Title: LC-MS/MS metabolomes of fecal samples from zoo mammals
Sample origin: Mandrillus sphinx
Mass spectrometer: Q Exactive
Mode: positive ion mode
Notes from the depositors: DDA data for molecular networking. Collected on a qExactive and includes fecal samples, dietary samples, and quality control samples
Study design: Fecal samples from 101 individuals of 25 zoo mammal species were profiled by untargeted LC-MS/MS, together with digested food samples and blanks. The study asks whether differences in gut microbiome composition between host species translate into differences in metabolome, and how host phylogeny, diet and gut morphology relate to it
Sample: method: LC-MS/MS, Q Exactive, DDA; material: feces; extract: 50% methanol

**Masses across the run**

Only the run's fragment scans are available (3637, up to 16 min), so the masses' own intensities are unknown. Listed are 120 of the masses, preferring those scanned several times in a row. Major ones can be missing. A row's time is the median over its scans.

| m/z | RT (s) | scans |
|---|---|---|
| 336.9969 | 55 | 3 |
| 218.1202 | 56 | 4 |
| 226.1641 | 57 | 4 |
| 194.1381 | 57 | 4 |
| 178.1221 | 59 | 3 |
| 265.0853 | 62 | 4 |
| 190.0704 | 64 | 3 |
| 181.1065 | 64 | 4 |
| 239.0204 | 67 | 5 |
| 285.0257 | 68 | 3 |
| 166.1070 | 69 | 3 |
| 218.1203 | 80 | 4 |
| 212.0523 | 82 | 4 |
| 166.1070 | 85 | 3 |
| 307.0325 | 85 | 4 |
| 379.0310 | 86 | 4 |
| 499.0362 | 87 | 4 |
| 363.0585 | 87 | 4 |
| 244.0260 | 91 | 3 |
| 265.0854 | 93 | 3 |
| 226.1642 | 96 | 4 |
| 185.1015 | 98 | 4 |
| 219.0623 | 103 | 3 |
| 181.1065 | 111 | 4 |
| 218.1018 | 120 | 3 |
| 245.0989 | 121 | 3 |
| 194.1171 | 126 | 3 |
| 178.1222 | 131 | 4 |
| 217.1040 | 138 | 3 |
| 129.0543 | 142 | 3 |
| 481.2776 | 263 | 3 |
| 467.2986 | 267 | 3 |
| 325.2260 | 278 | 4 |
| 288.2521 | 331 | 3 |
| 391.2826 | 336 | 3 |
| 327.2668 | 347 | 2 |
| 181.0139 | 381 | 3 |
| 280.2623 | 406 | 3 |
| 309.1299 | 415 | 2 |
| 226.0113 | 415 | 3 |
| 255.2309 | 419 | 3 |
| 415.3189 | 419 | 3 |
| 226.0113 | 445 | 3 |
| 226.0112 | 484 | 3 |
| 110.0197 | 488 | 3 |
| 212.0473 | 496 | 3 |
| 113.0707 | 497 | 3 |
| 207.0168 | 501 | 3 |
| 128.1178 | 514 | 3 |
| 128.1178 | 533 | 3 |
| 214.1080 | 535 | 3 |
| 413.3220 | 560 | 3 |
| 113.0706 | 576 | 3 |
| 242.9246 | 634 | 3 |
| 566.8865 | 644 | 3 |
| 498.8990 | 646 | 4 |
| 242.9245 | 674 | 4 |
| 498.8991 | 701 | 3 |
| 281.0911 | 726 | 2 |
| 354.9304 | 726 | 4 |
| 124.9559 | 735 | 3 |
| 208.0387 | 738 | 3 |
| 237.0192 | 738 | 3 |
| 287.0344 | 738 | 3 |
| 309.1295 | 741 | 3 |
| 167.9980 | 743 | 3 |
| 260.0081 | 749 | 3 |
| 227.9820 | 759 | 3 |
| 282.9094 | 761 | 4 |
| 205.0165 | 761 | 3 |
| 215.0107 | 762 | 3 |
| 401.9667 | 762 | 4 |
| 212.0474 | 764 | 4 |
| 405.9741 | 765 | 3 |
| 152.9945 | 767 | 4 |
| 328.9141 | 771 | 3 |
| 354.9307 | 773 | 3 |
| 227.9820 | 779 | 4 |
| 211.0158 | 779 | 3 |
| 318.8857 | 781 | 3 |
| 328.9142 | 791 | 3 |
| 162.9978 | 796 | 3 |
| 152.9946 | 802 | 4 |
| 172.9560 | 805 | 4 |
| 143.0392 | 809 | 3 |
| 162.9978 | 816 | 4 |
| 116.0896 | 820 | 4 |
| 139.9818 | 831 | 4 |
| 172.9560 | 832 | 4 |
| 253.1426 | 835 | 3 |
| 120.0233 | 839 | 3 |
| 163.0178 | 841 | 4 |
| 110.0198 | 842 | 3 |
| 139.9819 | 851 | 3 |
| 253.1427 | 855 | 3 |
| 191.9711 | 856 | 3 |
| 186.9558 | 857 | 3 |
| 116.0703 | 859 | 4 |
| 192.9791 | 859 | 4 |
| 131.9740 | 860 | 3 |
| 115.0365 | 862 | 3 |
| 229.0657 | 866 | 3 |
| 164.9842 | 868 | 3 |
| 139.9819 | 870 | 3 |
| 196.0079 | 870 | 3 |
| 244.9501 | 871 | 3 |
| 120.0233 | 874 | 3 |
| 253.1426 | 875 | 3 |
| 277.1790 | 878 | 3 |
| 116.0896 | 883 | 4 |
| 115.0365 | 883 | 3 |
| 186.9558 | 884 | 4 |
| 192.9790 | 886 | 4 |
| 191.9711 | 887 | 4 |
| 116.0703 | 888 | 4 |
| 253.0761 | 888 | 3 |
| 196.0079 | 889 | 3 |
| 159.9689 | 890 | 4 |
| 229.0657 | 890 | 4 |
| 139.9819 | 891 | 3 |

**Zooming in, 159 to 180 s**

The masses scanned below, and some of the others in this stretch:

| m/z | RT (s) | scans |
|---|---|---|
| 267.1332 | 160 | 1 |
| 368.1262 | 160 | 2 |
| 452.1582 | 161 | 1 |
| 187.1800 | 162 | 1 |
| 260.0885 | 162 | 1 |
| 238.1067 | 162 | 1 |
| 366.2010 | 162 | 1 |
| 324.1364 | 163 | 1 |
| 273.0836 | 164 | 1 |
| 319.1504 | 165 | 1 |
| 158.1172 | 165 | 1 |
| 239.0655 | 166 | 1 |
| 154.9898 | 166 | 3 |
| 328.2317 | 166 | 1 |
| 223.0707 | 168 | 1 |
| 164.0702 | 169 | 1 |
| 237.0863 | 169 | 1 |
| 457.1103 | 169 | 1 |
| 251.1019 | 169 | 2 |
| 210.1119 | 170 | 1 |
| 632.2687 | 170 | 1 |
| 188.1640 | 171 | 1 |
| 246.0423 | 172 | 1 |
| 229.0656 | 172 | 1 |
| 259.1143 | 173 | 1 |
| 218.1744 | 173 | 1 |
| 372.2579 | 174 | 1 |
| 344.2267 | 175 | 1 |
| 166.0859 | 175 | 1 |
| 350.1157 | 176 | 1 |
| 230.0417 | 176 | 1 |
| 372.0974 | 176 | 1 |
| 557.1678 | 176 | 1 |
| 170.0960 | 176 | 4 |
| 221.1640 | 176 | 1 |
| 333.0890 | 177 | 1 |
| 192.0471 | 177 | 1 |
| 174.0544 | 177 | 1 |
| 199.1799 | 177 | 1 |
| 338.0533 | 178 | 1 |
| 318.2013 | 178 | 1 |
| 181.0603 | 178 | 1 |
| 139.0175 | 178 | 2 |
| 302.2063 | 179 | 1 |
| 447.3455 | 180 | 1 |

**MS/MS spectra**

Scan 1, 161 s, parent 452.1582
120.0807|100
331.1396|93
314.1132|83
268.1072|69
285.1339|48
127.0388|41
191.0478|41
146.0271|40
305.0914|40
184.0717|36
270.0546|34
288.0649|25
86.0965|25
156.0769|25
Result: Ranked ion formulas (unconfirmed): C19H26N5O6S+ 0.58. Top candidate: [M+H]+ of C19H25N5O6S. Under C19H26N5O6S+: fragments: 331.1396 C16H19N4O4+, 184.0717 C7H10N3O3+, 156.0769 C6H10N3O2+, 146.0271 C5H8NO2S+, 127.0388 C6H7O3+, 120.0807 C8H10N+, 86.0965 C5H12N+.

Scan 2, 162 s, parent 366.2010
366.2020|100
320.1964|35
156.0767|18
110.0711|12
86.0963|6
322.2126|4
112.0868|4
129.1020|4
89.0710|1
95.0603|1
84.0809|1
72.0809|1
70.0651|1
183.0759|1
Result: The ion is C18H28N3O5+. Confidence 0.98. Likely class: Carboxylic acids and derivatives.
Peak formulas, by exact mass:
  m/z 86.0963 C5H12N+
  m/z 110.0711 C5H8N3+
  m/z 112.0868 C5H10N3+
  m/z 129.1020 C6H13N2O+
  m/z 156.0767 C6H10N3O2+
  m/z 320.1964 C17H26N3O3+ loss of CH2O2
  m/z 322.2126 C17H28N3O3+ loss of CO2
  m/z 366.2020 C18H28N3O5+ (precursor)

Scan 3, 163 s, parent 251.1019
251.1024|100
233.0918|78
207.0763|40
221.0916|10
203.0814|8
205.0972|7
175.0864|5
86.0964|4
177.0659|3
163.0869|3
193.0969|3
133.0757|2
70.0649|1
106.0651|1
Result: The ion is C12H15N2O4+. Confidence 0.99.
Peak formulas, by exact mass:
  m/z 175.0864 C10H11N2O+ loss of C2H4O3
  m/z 203.0814 C11H11N2O2+ loss of CH4O2
  m/z 205.0972 C11H13N2O2+ loss of CH2O2
  m/z 207.0763 C10H11N2O3+ loss of C2H4O
  m/z 221.0916 C11H13N2O3+ loss of CH2O
  m/z 233.0918 C12H13N2O3+ loss of H2O
  m/z 251.1024 C12H15N2O4+ (precursor)

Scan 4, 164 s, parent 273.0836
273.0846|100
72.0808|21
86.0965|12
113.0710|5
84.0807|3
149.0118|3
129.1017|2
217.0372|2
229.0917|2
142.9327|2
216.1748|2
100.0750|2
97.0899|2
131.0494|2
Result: The ion is C12H14N2NaO4+. This ion alone may not settle the call. Confidence 0.91.
Peak formulas, by exact mass:
  m/z 72.0808 C4H10N+
  m/z 84.0807 C5H10N+ loss of C7H4NNaO4
  m/z 100.0750 C5H10NO+ loss of C7H4NNaO3
  m/z 113.0710 C5H9N2O+ loss of C7H5NaO3
  m/z 131.0494 C9H7O+ loss of C3H7N2NaO3
  m/z 273.0846 C12H14N2NaO4+ (precursor)

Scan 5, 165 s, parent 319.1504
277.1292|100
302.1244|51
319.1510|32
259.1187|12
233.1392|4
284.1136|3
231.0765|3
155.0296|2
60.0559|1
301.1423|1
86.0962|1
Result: Ion formula probably C14H19N6O3+. Confidence 0.77.
Peak formulas, by exact mass:
  m/z 259.1187 C13H15N4O2+ loss of CH4N2O
  m/z 277.1292 C13H17N4O3+ loss of CH2N2
  m/z 302.1244 C14H16N5O3+ loss of NH3
  m/z 319.1510 C14H19N6O3+ (precursor)

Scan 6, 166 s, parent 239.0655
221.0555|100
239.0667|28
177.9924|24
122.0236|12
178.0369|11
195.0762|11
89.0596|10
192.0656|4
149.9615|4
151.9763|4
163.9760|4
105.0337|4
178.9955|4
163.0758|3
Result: Ion C10H11N2O5+; neutral C10H10N2O5, RDBE 7; structure open.
Peak formulas, by exact mass:
  m/z 122.0236 C6H4NO2+ loss of C4H7NO3
  m/z 178.0369 C8H6N2O3+•
  m/z 195.0762 C9H11N2O3+ loss of CO2
  m/z 221.0555 C10H9N2O4+ loss of H2O
  m/z 239.0667 C10H11N2O5+ (precursor)

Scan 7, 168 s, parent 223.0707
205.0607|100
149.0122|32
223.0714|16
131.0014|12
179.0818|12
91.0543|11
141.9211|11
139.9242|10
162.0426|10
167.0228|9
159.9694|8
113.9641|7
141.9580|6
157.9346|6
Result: Ion C10H11N2O4+, likely [M+H]+ of C10H10N2O4; structure open. Confidence 0.77.
Peak formulas, by exact mass:
  m/z 91.0543 C7H7+ loss of C3H4N2O4
  m/z 162.0426 C8H6N2O2+•
  m/z 179.0818 C9H11N2O2+ loss of CO2
  m/z 205.0607 C10H9N2O3+ loss of H2O
  m/z 223.0714 C10H11N2O4+ (precursor)

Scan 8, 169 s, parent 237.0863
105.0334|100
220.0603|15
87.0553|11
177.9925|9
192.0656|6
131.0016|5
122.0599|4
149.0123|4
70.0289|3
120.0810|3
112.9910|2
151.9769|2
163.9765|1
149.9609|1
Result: Ion formula probably C11H13N2O4+. Confidence 0.72.
Peak formulas, by exact mass:
  m/z 87.0553 C3H7N2O+ loss of C8H6O3
  m/z 105.0334 C7H5O+ loss of C4H8N2O3
  m/z 122.0599 C7H8NO+ loss of C4H5NO3
  m/z 192.0656 C10H10NO3+ loss of CH3NO
  m/z 220.0603 C11H10NO4+ loss of NH3
Chance of each structure for C11H12N2O4 [M+H]+:
  2-Benzoylamino-succinamic acid, NC(=O)CC(NC(=O)c1ccccc1)C(=O)O: 0.21
  4-amino-3-benzamido-4-oxobutanoic acid, NC(=O)C(CC(=O)O)NC(=O)c1ccccc1: 0.09
  O=C(O)CNC(=O)CNC(=O)c1ccccc1: 0.03
  something else: 0.67

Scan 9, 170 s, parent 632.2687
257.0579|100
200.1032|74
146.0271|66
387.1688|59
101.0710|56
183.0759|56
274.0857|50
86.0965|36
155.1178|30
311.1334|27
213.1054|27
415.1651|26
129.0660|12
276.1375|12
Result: Small ions: 155.1178 C8H15N2O+, 129.0660 C5H9N2O2+, 101.0710 C4H9N2O+, 86.0965 C5H12N+.

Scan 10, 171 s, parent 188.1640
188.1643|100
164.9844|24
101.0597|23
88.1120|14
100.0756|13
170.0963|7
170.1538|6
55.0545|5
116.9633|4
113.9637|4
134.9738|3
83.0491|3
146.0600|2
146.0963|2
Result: Ion C10H22NO2+, likely [M+H]+ of C10H21NO2; structure open. Confidence 0.99.
Peak formulas, by exact mass:
  m/z 55.0545 C4H7+ loss of C6H15NO2
  m/z 83.0491 C5H7O+
  m/z 88.1120 C5H14N+ loss of C5H8O2
  m/z 100.0756 C5H10NO+ loss of C5H12O
  m/z 101.0597 C5H9O2+ loss of C5H13N
  m/z 170.1538 C10H20NO+ loss of H2O
  m/z 188.1643 C10H22NO2+ (precursor)
Chance of each structure for C10H21NO2 [M+H]+:
  5-(pentylamino)pentanoic acid, CCCCCNCCCCC(=O)O: 0.08
  5-(3-methylbutylamino)pentanoic acid, CC(C)CCNCCCCC(=O)O: 0.05
  something else: 0.87

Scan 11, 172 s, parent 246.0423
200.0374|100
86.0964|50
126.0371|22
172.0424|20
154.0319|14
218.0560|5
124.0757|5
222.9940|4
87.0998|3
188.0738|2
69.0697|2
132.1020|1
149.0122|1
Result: Ion C9H12NO5S+, likely [M+H]+ of C9H11NO5S; structure open. Confidence 0.95. Likely class: Carboxylic acids and derivatives.
Peak formulas, by exact mass:
  m/z 124.0757 C7H10NO+ loss of C2H2O4S
  m/z 126.0371 C6H8NS+ loss of C3H4O5
  m/z 154.0319 C7H8NOS+ loss of C2H4O4
  m/z 172.0424 C7H10NO2S+ loss of C2H2O3
  m/z 200.0374 C8H10NO3S+ loss of CH2O2

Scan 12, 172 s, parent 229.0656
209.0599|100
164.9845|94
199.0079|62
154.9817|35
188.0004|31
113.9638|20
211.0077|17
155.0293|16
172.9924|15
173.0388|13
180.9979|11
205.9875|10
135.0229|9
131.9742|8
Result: Losses from the precursor: HF to 209.0599.

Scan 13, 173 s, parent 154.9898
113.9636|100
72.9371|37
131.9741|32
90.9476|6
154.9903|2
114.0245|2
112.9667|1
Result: Likely inorganic or metal-containing ion. Confidence 0.80.

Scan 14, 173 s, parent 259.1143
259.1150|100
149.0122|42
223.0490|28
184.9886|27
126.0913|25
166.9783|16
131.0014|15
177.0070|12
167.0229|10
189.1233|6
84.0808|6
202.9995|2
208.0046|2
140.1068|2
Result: Unknown.

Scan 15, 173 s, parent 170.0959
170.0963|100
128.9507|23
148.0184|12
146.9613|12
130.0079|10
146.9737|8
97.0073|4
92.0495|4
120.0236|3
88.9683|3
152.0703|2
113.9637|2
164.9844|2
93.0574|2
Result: Ion formula probably C12H12N+.

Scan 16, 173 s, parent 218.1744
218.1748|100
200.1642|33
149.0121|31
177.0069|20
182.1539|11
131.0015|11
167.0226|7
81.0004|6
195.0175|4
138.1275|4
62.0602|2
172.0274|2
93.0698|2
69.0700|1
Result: [M+H]+ of C11H23NO3; best candidate, uncertain: 9-(2-hydroxyethylamino)nonanoic acid, O=C(O)CCCCCCCCNCCO.

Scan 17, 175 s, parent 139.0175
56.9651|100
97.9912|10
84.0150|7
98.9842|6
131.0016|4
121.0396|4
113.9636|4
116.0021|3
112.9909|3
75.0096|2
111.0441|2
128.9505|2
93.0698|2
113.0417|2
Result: Likely calcium adduct ion: CaC4H7N2O+. Confidence 0.92.

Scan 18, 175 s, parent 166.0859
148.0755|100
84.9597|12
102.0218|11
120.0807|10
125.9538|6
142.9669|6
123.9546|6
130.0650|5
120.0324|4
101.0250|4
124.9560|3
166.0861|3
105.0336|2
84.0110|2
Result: Ion C9H12NO2+, likely [M+H]+ of C9H11NO2; structure open. This scan alone may not settle the call. Confidence 0.81.
Peak formulas, by exact mass:
  m/z 120.0807 C8H10N+ loss of CH2O2
  m/z 130.0650 C9H8N+ loss of 2 H2O
  m/z 148.0755 C9H10NO+ loss of H2O
  m/z 166.0861 C9H12NO2+ (precursor)

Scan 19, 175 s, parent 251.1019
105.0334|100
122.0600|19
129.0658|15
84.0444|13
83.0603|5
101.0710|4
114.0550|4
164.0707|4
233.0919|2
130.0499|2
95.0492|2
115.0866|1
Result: [M+H]+ of C12H14N2O4, probably 5-amino-2-benzamido-5-oxopentanoic acid, NC(=O)CCC(NC(=O)c1ccccc1)C(=O)O. Confidence 0.72.
Peak formulas, by exact mass:
  m/z 83.0603 C4H7N2+ loss of C8H8O4
  m/z 84.0444 C4H6NO+ loss of C8H9NO3
  m/z 101.0710 C4H9N2O+ loss of C8H6O3
  m/z 105.0334 C7H5O+ benzoyl
  m/z 122.0600 C7H8NO+ (piece *NC(=O)c1ccccc1)
  m/z 129.0658 C5H9N2O2+ loss of C7H6O2
Chance of each structure for C12H14N2O4 [M+H]+:
  5-amino-2-benzamido-5-oxopentanoic acid, NC(=O)CCC(NC(=O)c1ccccc1)C(=O)O: 0.72
  something else: 0.28

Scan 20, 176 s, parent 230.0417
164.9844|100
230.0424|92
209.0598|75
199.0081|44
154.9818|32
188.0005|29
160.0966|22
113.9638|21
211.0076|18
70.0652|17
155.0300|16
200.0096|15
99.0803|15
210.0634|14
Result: Ion formula probably C10H9NNaO4+. This ion alone may not settle the call. Some main peaks are unassigned, so the spectrum may be mixed.

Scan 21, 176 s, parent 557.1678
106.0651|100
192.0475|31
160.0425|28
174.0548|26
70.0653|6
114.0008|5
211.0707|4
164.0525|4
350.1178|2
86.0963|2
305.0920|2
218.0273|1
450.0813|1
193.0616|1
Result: Small ions: 106.0651 C7H8N+, 70.0653 C4H8N+. Ranked ion formulas (unconfirmed): C26H29N4O8S+ 0.21.

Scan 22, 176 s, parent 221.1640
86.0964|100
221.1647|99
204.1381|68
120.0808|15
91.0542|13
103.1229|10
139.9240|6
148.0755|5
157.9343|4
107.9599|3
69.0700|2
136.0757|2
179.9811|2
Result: Ion C13H21N2O+, likely [M+H]+ of C13H20N2O; structure open. Confidence 0.99.
Peak formulas, by exact mass:
  m/z 86.0964 C5H12N+ loss of C8H9NO
  m/z 91.0542 C7H7+ loss of C6H14N2O
  m/z 103.1229 C5H15N2+ loss of C8H6O
  m/z 120.0808 C8H10N+ loss of C5H11NO
  m/z 148.0755 C9H10NO+ loss of C4H11N
  m/z 204.1381 C13H18NO+ loss of NH3
  m/z 221.1647 C13H21N2O+ (precursor)
Chance of each structure for C13H20N2O [M+H]+:
  N-(5-aminopentyl)-2-phenylacetamide, NCCCCCNC(=O)Cc1ccccc1 (in silico): 0.23
  something else: 0.77

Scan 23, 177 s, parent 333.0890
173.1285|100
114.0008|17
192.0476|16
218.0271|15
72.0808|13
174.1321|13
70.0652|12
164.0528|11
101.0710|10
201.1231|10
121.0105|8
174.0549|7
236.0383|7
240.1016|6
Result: Ion formula probably C16H17N2O4S+.

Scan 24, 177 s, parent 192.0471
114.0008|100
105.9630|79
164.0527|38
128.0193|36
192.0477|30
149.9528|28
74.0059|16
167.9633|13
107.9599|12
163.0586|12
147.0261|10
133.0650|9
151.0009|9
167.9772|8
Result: Ion formula probably C10H10NOS+. The call may need more than this one scan.

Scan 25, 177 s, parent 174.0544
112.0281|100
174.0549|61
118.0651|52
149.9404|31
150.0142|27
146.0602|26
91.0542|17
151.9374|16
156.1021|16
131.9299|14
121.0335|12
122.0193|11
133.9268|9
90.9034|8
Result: Ion formula probably C10H8NO2+. Some main peaks are unassigned, so the spectrum may be mixed.

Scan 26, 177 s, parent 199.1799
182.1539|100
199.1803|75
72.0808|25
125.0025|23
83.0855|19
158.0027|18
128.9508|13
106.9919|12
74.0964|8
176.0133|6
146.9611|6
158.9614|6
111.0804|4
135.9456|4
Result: The ion is C11H23N2O+. Confidence 0.95.
Peak formulas, by exact mass:
  m/z 72.0808 C4H10N+ loss of C7H13NO
  m/z 74.0964 C4H12N+ loss of C7H11NO
  m/z 83.0855 C6H11+ loss of C5H12N2O
  m/z 182.1539 C11H20NO+ loss of NH3
  m/z 199.1803 C11H23N2O+ (precursor)

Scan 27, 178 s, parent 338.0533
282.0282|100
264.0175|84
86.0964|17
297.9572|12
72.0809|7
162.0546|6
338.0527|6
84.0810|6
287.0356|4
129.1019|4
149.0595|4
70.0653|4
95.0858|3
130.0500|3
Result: Small ions: 86.0964 C5H12N+, 84.0810 C5H10N+, 72.0809 C4H10N+.

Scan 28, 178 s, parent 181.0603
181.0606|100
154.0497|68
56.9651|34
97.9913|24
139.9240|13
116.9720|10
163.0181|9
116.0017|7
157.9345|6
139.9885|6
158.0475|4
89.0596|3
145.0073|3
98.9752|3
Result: Losses from the precursor: HCN to 154.0497. Small ions: 154.0497 C7H8NO3+.

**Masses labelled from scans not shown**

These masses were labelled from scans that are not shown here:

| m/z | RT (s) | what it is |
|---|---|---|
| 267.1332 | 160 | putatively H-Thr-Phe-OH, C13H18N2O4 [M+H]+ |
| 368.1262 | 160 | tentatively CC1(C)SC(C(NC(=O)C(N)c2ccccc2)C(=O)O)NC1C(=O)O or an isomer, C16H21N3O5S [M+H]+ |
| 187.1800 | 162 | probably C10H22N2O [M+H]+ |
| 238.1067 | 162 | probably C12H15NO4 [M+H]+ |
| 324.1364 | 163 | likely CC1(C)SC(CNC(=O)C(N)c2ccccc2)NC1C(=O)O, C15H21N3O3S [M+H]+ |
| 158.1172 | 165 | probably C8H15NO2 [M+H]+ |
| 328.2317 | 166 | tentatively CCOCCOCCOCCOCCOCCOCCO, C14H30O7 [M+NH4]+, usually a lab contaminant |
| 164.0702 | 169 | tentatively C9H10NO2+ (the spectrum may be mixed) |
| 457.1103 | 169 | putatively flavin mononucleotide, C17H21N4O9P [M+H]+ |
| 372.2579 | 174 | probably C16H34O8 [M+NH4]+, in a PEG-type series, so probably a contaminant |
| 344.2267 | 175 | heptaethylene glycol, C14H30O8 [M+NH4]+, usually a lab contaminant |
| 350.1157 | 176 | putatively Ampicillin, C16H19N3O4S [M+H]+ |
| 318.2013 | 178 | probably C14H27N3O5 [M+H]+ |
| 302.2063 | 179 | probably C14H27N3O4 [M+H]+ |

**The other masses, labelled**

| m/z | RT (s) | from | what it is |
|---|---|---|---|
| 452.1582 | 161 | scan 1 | unassigned |
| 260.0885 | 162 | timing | probably [M+Na]+ of the molecule that gives 238.1067 (C12H15NO4) |
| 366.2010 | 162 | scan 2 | C18H28N3O5+ |
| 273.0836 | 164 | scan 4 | probably C12H14N2NaO4+ |
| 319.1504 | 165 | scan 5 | tentatively C14H19N6O3+ |
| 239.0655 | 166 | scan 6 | C10H11N2O5+ |
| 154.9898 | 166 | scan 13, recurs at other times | probably an inorganic or metal-containing ion (perhaps background, or a peak's tail) |
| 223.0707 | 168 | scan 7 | probably C10H10N2O4 [M+H]+ |
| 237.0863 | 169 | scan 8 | tentatively C11H13N2O4+ |
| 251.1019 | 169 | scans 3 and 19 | likely 5-amino-2-benzamido-5-oxopentanoic acid, C12H14N2O4 [M+H]+ |
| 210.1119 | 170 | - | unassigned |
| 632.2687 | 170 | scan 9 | unassigned |
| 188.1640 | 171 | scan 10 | probably C10H21NO2 [M+H]+ |
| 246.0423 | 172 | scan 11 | probably C9H11NO5S [M+H]+ |
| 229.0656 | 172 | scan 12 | unassigned |
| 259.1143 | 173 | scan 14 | unassigned |
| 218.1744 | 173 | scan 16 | tentatively 9-(2-hydroxyethylamino)nonanoic acid, C11H23NO3 [M+H]+ |
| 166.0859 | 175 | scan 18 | probably C9H11NO2 [M+H]+ |
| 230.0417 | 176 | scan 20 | tentatively C10H9NNaO4+ (the spectrum may be mixed) |
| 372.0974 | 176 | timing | probably [M+Na]+ of the molecule that gives 350.1157 (putatively Ampicillin) |
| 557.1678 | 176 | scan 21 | unassigned |
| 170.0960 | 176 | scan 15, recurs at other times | tentatively C12H12N+ (perhaps background, or a peak's tail) |
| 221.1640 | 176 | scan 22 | probably C13H20N2O [M+H]+ |
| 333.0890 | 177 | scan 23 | tentatively C16H17N2O4S+ |
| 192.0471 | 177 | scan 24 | tentatively C10H10NOS+ |
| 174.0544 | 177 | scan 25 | tentatively C10H8NO2+ (the spectrum may be mixed) |
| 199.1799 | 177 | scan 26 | C11H23N2O+ |
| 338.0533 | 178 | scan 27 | unassigned |
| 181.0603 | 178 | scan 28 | unassigned |
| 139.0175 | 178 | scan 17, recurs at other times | probably a calcium adduct ion (perhaps background, or a peak's tail) |
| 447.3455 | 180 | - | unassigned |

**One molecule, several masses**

- At 162 s, 2 masses probably come from one molecule, C12H15NO4: 238.1067 [M+H]+ and 260.0885 [M+Na]+.
- At 176 s, 2 masses probably come from one molecule, putatively Ampicillin (C16H19N3O4S): 350.1157 [M+H]+ and 372.0974 [M+Na]+.